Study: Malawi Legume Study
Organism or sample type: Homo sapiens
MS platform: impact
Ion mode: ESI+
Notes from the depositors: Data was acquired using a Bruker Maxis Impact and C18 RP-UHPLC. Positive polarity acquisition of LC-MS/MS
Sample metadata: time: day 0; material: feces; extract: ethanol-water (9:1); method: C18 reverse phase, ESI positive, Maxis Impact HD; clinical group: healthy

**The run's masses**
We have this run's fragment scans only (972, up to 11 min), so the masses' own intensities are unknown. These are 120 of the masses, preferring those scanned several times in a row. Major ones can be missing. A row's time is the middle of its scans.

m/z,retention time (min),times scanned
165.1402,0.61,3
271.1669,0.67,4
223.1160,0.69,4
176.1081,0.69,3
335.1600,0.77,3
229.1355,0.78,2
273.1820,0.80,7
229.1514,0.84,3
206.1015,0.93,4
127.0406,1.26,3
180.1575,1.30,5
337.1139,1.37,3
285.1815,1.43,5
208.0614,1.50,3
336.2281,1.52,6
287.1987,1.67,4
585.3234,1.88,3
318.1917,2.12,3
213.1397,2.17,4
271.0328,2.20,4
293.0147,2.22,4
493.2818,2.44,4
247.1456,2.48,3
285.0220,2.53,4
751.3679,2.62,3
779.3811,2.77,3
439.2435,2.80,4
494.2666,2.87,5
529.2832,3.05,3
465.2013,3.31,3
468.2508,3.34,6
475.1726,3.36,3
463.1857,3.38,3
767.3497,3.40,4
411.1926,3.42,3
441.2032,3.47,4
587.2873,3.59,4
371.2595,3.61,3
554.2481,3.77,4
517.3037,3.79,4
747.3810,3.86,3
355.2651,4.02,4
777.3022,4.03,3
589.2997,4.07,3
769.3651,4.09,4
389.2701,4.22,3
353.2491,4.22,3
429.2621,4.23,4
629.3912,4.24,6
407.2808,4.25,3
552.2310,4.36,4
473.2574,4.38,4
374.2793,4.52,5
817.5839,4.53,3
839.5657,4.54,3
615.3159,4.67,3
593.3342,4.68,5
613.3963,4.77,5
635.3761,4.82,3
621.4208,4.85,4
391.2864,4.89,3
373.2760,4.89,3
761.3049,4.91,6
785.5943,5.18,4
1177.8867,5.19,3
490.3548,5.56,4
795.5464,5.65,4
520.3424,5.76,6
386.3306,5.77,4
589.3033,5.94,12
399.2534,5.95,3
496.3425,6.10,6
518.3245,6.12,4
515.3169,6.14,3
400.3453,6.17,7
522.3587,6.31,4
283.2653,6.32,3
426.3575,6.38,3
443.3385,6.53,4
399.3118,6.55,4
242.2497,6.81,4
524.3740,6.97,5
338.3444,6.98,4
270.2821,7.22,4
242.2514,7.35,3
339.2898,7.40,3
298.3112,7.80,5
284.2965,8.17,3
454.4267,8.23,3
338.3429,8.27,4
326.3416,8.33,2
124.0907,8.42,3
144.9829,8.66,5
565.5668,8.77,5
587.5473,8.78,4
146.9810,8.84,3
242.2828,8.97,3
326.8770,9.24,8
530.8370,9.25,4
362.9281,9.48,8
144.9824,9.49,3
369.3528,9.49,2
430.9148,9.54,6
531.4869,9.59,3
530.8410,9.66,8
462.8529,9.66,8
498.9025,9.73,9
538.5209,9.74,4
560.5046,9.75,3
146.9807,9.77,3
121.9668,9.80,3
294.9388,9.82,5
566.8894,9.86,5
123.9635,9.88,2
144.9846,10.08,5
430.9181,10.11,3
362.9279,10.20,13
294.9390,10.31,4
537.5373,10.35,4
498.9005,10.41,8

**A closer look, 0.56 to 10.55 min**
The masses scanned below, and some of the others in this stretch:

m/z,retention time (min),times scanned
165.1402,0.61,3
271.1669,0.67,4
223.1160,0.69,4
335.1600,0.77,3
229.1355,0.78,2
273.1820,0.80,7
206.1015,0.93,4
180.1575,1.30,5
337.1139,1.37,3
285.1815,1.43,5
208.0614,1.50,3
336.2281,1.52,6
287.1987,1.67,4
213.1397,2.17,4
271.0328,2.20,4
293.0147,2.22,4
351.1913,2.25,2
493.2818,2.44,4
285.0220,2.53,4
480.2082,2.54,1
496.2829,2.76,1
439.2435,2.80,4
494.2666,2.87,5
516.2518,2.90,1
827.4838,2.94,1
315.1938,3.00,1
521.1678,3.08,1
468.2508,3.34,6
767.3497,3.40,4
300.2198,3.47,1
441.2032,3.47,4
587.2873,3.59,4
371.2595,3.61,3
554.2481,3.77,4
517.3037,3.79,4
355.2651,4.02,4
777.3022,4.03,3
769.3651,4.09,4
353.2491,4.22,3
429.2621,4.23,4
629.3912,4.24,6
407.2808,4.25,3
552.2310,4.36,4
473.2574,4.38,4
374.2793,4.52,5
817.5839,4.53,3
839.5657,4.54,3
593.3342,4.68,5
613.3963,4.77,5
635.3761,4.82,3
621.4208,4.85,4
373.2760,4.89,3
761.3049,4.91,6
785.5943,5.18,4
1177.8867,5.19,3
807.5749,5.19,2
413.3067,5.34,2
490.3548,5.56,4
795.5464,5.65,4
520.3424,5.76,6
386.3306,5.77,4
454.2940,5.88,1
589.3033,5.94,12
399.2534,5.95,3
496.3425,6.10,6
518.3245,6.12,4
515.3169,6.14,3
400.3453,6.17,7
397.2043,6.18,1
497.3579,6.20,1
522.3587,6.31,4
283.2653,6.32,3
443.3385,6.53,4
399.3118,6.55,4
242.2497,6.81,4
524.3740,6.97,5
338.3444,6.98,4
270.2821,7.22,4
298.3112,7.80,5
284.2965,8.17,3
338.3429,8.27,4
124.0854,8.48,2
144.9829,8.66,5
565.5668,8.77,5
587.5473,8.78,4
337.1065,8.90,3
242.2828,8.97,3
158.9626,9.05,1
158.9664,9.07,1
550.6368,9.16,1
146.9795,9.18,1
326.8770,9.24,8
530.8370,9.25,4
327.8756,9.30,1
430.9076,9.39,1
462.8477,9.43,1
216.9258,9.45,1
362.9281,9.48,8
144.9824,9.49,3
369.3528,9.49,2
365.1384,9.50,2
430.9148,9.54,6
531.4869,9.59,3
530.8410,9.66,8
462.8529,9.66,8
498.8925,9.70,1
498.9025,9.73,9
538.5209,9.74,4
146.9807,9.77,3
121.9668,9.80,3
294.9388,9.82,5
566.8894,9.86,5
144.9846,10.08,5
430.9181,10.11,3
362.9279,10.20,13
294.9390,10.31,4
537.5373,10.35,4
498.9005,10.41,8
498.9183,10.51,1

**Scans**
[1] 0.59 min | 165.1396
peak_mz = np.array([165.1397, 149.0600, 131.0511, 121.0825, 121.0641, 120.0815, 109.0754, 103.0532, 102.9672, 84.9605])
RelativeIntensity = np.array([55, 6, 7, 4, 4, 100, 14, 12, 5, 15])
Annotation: Likely formula C10H16N2 ([M+H]+, ion C10H17N2+). A better scan would help confirm this.
Annotated peaks: m/z 109.0754 C6H9N2+ loss of C4H8; m/z 120.0815 C8H10N+ loss of C2H7N; m/z 165.1397 C10H17N2+ (precursor)
Chance of each structure for C10H16N2 [M+H]+: 4-[2-(dimethylamino)ethyl]aniline, CN(C)CCc1ccc(N)cc1: 10%; other: 90%

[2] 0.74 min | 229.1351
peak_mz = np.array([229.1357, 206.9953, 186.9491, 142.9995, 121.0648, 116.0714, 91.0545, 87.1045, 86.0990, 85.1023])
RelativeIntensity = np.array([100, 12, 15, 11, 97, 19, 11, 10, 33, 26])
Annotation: Composition C14H17N2O+; not identified further. A better scan would help confirm this.
Annotated peaks: m/z 85.1023 C6H13+; m/z 91.0545 C7H7+; m/z 121.0648 C8H9O+; m/z 229.1357 C14H17N2O+ (precursor)

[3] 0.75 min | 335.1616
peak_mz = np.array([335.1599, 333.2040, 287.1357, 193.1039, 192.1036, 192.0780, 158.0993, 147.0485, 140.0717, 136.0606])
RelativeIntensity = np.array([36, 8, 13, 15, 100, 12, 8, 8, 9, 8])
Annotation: By mass alone: 140.0717 C7H10NO2+. No confident formula. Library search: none.

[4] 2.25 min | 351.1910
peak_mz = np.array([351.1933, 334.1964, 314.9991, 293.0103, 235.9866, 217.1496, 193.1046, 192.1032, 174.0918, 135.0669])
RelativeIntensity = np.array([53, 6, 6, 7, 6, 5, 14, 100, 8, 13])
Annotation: Likely formula C18H26N2O5 ([M+H]+, ion C18H27N2O5+). A better scan would help confirm this.
Annotated peaks: m/z 174.0918 C11H12NO+; m/z 192.1032 C11H14NO2+; m/z 351.1933 C18H27N2O5+ (precursor)

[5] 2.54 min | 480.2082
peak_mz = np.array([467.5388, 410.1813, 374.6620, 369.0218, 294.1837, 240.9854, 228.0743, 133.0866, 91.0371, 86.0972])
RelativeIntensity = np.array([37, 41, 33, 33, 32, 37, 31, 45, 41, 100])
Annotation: By mass alone: 133.0866 C6H13O3+, 86.0972 C5H12N+. Commonly read as 133.0866 (polyethylene glycol unit), 86.0972 (leucine or isoleucine immonium), though other structures fit. No confident formula. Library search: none.

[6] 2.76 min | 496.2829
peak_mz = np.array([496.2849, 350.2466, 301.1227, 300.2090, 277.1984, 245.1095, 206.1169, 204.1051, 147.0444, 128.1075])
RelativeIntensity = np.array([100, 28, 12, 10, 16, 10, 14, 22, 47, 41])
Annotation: No confident formula. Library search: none.

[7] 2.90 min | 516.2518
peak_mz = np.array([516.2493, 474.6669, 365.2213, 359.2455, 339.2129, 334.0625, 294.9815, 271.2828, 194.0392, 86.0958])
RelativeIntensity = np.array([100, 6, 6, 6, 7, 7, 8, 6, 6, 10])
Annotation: Tentative composition C28H35N3NaO5+. This ion alone may not settle the call.

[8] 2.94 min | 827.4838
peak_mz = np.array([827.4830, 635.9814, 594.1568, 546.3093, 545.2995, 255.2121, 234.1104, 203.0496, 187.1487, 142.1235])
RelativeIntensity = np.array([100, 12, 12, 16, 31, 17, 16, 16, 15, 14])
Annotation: By mass alone: 142.1235 C8H16NO+. No confident formula. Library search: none.

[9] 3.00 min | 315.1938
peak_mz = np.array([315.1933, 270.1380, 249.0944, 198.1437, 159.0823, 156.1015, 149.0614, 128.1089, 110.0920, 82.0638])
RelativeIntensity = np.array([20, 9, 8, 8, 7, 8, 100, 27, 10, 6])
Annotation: Composition C20H27O3+; not identified further. A better scan would help confirm this. Some main peaks are unassigned, so the spectrum may be mixed.

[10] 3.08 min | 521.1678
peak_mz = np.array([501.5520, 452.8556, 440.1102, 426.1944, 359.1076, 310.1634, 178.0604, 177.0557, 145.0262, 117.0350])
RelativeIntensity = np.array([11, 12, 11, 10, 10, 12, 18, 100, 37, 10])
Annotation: Tentative composition C25H29O12+. A better scan would help confirm this.

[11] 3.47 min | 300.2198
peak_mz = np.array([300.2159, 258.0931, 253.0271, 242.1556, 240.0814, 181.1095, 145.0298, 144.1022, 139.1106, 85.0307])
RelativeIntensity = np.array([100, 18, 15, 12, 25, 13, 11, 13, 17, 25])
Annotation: Tentative composition C16H30NO4+. A better scan would help confirm this.

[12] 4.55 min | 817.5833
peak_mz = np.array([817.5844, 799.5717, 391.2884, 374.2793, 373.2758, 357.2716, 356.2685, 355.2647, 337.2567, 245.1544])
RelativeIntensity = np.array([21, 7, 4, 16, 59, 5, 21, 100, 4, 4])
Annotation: Composition C48H81O10+; not identified further. Likely class: Steroids and steroid derivatives.
Annotated peaks: m/z 245.1544 C16H21O2+; m/z 337.2567 C17H37O6+; m/z 355.2647 C24H35O2+; m/z 373.2758 C24H37O3+; m/z 799.5717 C48H79O9+ loss of H2O; m/z 817.5844 C48H81O10+ (precursor)

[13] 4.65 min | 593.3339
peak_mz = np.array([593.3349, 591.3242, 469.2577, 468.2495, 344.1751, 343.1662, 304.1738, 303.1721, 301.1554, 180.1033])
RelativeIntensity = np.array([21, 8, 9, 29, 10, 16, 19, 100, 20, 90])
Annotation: Likely formula C33H44N4O6 ([M+H]+, ion C33H45N4O6+). Likely class: Tetrapyrroles and derivatives.
Annotated peaks: m/z 180.1033 C10H14NO2+; m/z 301.1554 C17H21N2O3+; m/z 343.1662 C19H23N2O4+; m/z 344.1751 C22H22N3O+; m/z 468.2495 C26H34N3O5+; m/z 469.2577 C28H37O6+; m/z 593.3349 C33H45N4O6+ (precursor)
Chance of each structure for C33H44N4O6 [M+H]+: Urobilinogen, CCC1=C(C)C(Cc2[nH]c(Cc3[nH]c(CC4NC(=O)C(C)=C4CC)c(C)c3CCC(=O)O)c(CCC(=O)O)c2C)NC1=O: 47%; CCC1=C(C)C(Cc2[nH]c(Cc3[nH]c(CC4NC(=O)C(CC)=C4C)c(C)c3CCC(=O)O)c(CCC(=O)O)c2C)NC1=O: 14%; other: 39%

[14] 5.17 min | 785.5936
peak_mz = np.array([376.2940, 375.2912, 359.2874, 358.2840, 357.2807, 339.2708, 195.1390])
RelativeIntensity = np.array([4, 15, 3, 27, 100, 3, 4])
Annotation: Composition C48H81O8+; not identified further. Likely class: Steroids and steroid derivatives.
Annotated peaks: m/z 357.2807 C24H37O2+; m/z 375.2912 C24H39O3+

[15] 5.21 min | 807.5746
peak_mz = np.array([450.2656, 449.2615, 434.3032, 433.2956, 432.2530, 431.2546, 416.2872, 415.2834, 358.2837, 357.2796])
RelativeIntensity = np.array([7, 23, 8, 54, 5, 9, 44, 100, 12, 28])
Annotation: Composition C48H80NaO8+; not identified further. Likely class: Steroids and steroid derivatives.
Annotated peaks: m/z 357.2796 C24H37O2+; m/z 431.2546 C27H36NaO3+

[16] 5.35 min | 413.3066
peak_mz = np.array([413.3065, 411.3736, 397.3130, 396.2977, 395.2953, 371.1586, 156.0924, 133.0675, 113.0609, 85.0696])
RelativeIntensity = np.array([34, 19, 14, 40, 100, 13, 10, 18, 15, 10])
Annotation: Composition C27H41O3+; not identified further.
Annotated peaks: m/z 113.0609 C6H9O2+; m/z 395.2953 C27H39O2+ loss of H2O; m/z 413.3065 C27H41O3+ (precursor)
Chance of each structure for C27H40O3 [M+H]+: Delta(1),Delta(7)-dafachronic acid, CC(CCCC(C)C1CCC2C3=CCC4CC(=O)C=CC4(C)C3CCC21C)C(=O)O: 15%; other: 85%

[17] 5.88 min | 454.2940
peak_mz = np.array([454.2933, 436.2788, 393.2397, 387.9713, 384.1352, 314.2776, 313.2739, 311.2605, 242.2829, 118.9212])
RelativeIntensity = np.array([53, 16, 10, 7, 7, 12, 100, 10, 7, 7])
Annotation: [M+H]+ of LPE 16:0, C21H44NO7P (rule-based lipid annotation). The spectrum gives chain length, not branching or attachment site.
Annotated peaks: m/z 242.2829 C16H36N+; m/z 311.2605 C19H35O3+; m/z 313.2739 C19H37O3+; m/z 393.2397 C19H38O6P+ loss of C2H7NO; m/z 454.2933 C21H45NO7P+ (precursor)

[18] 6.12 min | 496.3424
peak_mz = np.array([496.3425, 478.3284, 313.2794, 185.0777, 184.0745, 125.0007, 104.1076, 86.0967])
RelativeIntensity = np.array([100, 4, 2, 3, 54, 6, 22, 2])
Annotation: Level 3: LPC 16:0 | C24H50NO7P | [M+H]+.
Annotated peaks: m/z 86.0967 C5H12N+; m/z 104.1076 C5H14NO+; m/z 125.0007 C2H6O4P+; m/z 478.3284 C24H49NO6P+ loss of H2O; m/z 496.3425 C24H51NO7P+ (precursor)

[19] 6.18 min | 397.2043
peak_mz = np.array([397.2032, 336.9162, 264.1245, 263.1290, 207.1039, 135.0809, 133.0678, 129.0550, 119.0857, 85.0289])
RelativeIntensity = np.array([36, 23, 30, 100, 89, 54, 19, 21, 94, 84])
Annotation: Tentative composition C24H29O5+. A better scan would help confirm this. Some main peaks are unassigned, so the spectrum may be mixed.

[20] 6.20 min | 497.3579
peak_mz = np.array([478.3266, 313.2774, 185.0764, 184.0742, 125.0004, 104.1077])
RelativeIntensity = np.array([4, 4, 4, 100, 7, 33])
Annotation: By mass alone: 104.1077 C5H14NO+. Commonly read as 104.1077 (choline), though other structures fit. Formula candidates: C27H49N2O6+ 0.21. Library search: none.

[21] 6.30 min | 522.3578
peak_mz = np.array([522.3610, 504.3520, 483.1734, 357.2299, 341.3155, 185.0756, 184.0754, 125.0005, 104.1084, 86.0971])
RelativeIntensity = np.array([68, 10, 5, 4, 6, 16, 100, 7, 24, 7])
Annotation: Level 3: LPC 18:1 | C26H52NO7P | [M+H]+.
Annotated peaks: m/z 86.0971 C5H12N+; m/z 125.0005 C2H6O4P+; m/z 184.0754 C12H10NO+

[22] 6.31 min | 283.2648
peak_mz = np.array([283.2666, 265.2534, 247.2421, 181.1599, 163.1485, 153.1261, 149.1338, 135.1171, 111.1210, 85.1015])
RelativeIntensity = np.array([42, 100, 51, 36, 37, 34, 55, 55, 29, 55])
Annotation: Composition C18H35O2+; not identified further.
Annotated peaks: m/z 85.1015 C6H13+; m/z 135.1171 C10H15+; m/z 149.1338 C11H17+; m/z 181.1599 C12H21O+; m/z 247.2421 C18H31+ loss of 2 H2O; m/z 265.2534 C18H33O+ loss of H2O; m/z 283.2666 C18H35O2+ (precursor)

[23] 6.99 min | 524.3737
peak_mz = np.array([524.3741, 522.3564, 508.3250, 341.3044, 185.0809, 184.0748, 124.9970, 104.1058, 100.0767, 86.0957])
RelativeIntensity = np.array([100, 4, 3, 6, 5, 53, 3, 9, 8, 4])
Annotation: [M+H]+ of LPC 18:0, C26H54NO7P (rule-based lipid annotation). The spectrum gives chain length, not branching or attachment site.
Annotated peaks: m/z 86.0957 C5H12N+; m/z 100.0767 C5H10NO+; m/z 104.1058 C5H14NO+; m/z 341.3044 C21H41O3+; m/z 524.3741 C26H55NO7P+ (precursor)

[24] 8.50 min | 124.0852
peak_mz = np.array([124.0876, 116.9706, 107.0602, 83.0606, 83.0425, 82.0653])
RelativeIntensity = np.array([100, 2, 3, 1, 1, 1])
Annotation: Composition C6H10N3+; not identified further.
Annotated peaks: m/z 82.0653 C5H8N+ loss of CH2N2; m/z 83.0606 C4H7N2+ loss of C2H3N; m/z 107.0602 C6H7N2+ loss of NH3; m/z 124.0876 C6H10N3+ (precursor)

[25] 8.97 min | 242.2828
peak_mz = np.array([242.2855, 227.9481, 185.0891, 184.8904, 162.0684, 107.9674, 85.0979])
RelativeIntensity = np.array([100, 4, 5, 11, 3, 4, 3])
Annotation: Tentative composition C16H36N+. A better scan would help confirm this.

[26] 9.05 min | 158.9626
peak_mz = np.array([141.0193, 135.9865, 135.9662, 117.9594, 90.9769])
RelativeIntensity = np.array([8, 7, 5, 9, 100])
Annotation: Reads as salt cluster ion.

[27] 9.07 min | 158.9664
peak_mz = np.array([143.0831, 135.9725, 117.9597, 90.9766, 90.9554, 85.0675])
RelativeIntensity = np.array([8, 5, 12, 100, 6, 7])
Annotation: Reads as salt cluster ion.

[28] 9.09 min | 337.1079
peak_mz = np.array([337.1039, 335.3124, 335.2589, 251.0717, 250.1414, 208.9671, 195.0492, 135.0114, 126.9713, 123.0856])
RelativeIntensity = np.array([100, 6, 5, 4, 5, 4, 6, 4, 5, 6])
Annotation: Tentative composition C18H18NaO5+. A better scan would help confirm this.

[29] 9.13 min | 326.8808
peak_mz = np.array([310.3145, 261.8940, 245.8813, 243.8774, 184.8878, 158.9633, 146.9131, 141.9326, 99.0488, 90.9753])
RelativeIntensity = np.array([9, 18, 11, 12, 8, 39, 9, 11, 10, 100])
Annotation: Reads as inorganic or metal-containing ion. A better scan would help confirm this.

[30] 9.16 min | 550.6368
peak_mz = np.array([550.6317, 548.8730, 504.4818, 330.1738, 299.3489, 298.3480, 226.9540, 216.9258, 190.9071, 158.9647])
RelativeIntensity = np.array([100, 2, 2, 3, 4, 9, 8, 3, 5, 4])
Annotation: No confident formula. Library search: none.

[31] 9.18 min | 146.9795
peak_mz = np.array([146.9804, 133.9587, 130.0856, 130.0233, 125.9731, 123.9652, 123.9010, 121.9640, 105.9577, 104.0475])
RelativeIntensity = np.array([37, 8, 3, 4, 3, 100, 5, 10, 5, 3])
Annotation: Reads as inorganic or metal-containing ion.

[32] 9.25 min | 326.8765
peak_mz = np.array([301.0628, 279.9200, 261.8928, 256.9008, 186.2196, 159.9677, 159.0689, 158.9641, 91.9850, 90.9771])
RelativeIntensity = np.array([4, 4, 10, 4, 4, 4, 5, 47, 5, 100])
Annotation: Probably not a sample metabolite as such: salt cluster ion, C2H6O6Cl2Na4K+.

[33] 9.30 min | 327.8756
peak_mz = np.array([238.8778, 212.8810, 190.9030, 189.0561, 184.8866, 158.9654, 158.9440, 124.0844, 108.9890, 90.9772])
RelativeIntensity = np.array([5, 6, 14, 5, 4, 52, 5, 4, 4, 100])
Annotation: Reads as inorganic or metal-containing ion.

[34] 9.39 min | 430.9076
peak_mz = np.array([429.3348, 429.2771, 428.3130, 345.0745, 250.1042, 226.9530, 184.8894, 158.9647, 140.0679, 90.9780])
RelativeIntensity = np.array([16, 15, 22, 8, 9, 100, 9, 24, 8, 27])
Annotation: Reads as inorganic or metal-containing ion.

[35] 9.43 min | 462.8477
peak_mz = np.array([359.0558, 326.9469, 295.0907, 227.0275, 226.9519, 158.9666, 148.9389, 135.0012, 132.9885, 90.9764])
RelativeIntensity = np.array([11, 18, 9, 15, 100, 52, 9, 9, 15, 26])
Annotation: Reads as inorganic or metal-containing ion. A better scan would help confirm this.

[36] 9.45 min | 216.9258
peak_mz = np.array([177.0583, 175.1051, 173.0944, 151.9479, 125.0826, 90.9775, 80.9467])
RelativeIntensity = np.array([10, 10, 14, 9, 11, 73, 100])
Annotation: Reads as inorganic or metal-containing ion.

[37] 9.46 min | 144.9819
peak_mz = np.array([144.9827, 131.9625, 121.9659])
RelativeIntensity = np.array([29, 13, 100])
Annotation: Reads as inorganic or metal-containing ion.

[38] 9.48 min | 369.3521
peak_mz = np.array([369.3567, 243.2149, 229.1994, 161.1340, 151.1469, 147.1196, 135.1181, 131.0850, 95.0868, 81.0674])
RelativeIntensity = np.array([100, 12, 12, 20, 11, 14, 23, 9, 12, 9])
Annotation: By mass alone: 135.1181 C10H15+, 95.0868 C7H11+. No confident formula. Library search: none.

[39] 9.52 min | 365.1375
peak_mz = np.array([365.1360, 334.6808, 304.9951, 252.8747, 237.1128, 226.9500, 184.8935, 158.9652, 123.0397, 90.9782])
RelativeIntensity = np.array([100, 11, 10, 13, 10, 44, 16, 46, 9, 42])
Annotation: Tentative composition C20H22NaO5+. A better scan would help confirm this.

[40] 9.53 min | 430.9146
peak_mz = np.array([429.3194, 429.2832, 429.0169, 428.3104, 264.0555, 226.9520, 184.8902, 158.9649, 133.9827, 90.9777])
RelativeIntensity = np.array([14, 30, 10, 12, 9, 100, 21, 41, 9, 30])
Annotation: Reads as salt cluster ion. A better scan would help confirm this.

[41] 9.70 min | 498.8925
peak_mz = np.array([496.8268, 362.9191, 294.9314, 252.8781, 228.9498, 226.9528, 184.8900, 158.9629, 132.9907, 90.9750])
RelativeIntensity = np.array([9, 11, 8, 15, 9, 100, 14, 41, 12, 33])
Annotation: Reads as inorganic or metal-containing ion. A better scan would help confirm this.

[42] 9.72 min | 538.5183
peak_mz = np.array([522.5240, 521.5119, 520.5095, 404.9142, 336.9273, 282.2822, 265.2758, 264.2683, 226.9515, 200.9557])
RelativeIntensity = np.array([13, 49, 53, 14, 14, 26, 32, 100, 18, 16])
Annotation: Fragments are those of a ceramide. Mass fits Cer 18:1;O2/16:0, C34H67NO3, as [M+H]+. Double-bond positions are not determined.
Annotated peaks: m/z 264.2683 C18H34N+; m/z 520.5095 C34H66NO2+ loss of H2O

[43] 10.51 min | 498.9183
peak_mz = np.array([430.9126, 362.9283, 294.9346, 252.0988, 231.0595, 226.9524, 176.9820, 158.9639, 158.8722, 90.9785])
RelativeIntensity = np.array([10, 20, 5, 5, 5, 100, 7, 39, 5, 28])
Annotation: Reads as inorganic or metal-containing ion.

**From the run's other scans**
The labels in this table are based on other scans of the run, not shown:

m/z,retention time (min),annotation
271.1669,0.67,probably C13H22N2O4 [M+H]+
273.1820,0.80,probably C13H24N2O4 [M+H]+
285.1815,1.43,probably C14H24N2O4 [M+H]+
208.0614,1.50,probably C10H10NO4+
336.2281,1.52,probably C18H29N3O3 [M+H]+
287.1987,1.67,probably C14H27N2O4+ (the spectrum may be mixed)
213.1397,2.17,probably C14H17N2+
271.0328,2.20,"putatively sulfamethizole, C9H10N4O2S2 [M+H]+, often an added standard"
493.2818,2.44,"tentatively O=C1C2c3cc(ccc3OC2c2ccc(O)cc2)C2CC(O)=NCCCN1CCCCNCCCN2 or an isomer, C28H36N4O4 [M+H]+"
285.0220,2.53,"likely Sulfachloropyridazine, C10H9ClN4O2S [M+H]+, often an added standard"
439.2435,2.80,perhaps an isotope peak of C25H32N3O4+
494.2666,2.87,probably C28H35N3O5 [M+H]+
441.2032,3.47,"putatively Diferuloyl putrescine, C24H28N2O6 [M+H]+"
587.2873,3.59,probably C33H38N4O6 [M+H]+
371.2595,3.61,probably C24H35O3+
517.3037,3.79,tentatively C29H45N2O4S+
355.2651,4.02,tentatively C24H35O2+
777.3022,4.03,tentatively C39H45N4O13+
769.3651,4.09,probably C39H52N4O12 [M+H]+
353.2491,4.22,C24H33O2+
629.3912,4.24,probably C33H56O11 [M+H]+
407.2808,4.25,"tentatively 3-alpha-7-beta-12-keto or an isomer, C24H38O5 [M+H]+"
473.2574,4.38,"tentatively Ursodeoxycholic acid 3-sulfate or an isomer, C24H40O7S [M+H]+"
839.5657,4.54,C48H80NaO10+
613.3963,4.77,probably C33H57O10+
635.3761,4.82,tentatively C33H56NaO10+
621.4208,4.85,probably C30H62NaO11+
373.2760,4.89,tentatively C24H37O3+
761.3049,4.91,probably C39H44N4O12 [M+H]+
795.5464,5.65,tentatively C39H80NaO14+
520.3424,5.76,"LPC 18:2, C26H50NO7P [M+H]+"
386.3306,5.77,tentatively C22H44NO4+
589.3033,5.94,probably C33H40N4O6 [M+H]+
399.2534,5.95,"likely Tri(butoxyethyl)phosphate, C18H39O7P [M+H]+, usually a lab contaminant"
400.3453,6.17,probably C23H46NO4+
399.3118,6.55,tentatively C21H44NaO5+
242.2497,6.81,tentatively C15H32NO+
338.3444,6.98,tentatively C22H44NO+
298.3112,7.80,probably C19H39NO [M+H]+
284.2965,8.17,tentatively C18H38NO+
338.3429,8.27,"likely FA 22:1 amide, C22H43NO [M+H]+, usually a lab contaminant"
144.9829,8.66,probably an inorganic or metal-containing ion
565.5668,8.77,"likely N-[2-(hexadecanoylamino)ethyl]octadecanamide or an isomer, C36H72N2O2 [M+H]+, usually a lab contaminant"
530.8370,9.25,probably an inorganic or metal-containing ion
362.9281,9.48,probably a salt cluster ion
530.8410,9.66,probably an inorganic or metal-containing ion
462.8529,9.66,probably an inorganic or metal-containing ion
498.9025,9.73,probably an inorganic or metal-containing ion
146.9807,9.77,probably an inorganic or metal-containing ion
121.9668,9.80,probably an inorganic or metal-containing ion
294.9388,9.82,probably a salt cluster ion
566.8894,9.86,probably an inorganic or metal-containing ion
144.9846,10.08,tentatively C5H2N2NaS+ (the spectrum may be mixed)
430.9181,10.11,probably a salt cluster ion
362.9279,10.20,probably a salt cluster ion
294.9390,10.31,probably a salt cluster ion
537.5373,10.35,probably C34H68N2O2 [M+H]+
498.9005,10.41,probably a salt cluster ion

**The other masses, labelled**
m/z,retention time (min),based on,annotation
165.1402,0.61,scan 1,probably C10H16N2 [M+H]+
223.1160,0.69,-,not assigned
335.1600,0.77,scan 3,not assigned
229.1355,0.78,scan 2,probably C14H17N2O+
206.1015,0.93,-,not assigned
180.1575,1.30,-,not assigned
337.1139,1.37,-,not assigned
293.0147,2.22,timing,"probably [M+Na]+ of the molecule that gives 271.0328 (putatively sulfamethizole), often an added standard"
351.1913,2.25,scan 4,probably C18H26N2O5 [M+H]+
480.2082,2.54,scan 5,not assigned
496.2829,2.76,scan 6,not assigned
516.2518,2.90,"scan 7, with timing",probably [M+Na]+ of the molecule that gives 494.2666 (C28H35N3O5)
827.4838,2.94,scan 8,not assigned
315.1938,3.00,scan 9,probably C20H27O3+ (the spectrum may be mixed)
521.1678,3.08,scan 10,tentatively C25H29O12+
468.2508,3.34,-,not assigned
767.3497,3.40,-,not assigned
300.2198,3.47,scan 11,tentatively C16H30NO4+
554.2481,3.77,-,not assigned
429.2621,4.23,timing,probably [M+Na]+ of the molecule that gives 407.2808 (tentatively 3-alpha-7-beta-12-keto or an isomer)
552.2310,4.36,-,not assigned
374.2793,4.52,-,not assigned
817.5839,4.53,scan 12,C48H81O10+
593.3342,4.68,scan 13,probably C33H44N4O6 [M+H]+
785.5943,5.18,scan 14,C48H81O8+
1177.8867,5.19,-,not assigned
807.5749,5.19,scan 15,C48H80NaO8+
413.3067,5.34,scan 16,C27H41O3+
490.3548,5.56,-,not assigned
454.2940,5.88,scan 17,"LPE 16:0, C21H44NO7P [M+H]+"
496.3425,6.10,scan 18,"LPC 16:0, C24H50NO7P [M+H]+"
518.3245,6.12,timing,probably [M+Na]+ of the molecule that gives 496.3425 (LPC 16:0)
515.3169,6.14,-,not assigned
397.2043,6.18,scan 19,tentatively C24H29O5+ (the spectrum may be mixed)
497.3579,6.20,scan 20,not assigned
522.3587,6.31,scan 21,"LPC 18:1, C26H52NO7P [M+H]+"
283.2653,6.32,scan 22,C18H35O2+
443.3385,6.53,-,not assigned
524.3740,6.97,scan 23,"LPC 18:0, C26H54NO7P [M+H]+"
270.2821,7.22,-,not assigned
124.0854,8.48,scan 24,C6H10N3+
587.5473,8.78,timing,"probably [M+Na]+ of the molecule that gives 565.5668 (likely N-[2-(hexadecanoylamino)ethyl]octadecanamide or an isomer), usually a lab contaminant"
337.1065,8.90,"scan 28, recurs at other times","tentatively C18H18NaO5+ (perhaps background, or a peak's tail)"
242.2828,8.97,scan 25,tentatively C16H36N+
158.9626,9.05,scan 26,probably a salt cluster ion
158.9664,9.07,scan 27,probably a salt cluster ion
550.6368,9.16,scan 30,not assigned
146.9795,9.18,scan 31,probably an inorganic or metal-containing ion
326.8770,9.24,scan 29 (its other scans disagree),probably an inorganic or metal-containing ion
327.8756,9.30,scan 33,probably an inorganic or metal-containing ion
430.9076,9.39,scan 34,probably an inorganic or metal-containing ion
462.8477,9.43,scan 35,probably an inorganic or metal-containing ion
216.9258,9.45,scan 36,probably an inorganic or metal-containing ion
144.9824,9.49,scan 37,probably an inorganic or metal-containing ion
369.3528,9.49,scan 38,not assigned
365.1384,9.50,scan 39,tentatively C20H22NaO5+
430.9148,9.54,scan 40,probably a salt cluster ion
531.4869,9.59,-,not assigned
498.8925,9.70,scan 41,probably an inorganic or metal-containing ion
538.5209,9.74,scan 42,"Cer 18:1;O2/16:0, C34H67NO3 [M+H]+"
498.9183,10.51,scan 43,probably an inorganic or metal-containing ion

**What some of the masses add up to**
- At 2.20 min, 2 masses probably come from one molecule, putatively sulfamethizole (C9H10N4O2S2), often an added standard: 271.0328 [M+H]+ and 293.0147 [M+Na]+.
- At 2.87 min, 2 masses probably come from one molecule, C28H35N3O5: 494.2666 [M+H]+ and 516.2518 [M+Na]+.
- At 4.25 min, 2 masses probably come from one molecule, tentatively 3-alpha-7-beta-12-keto or an isomer (C24H38O5): 407.2808 [M+H]+ and 429.2621 [M+Na]+.
- At 6.10 min, 2 masses probably come from one molecule, LPC 16:0 (C24H50NO7P): 496.3425 [M+H]+ and 518.3245 [M+Na]+.
- At 8.77 min, 2 masses probably come from one molecule, likely N-[2-(hexadecanoylamino)ethyl]octadecanamide or an isomer (C36H72N2O2), usually a lab contaminant: 565.5668 [M+H]+ and 587.5473 [M+Na]+.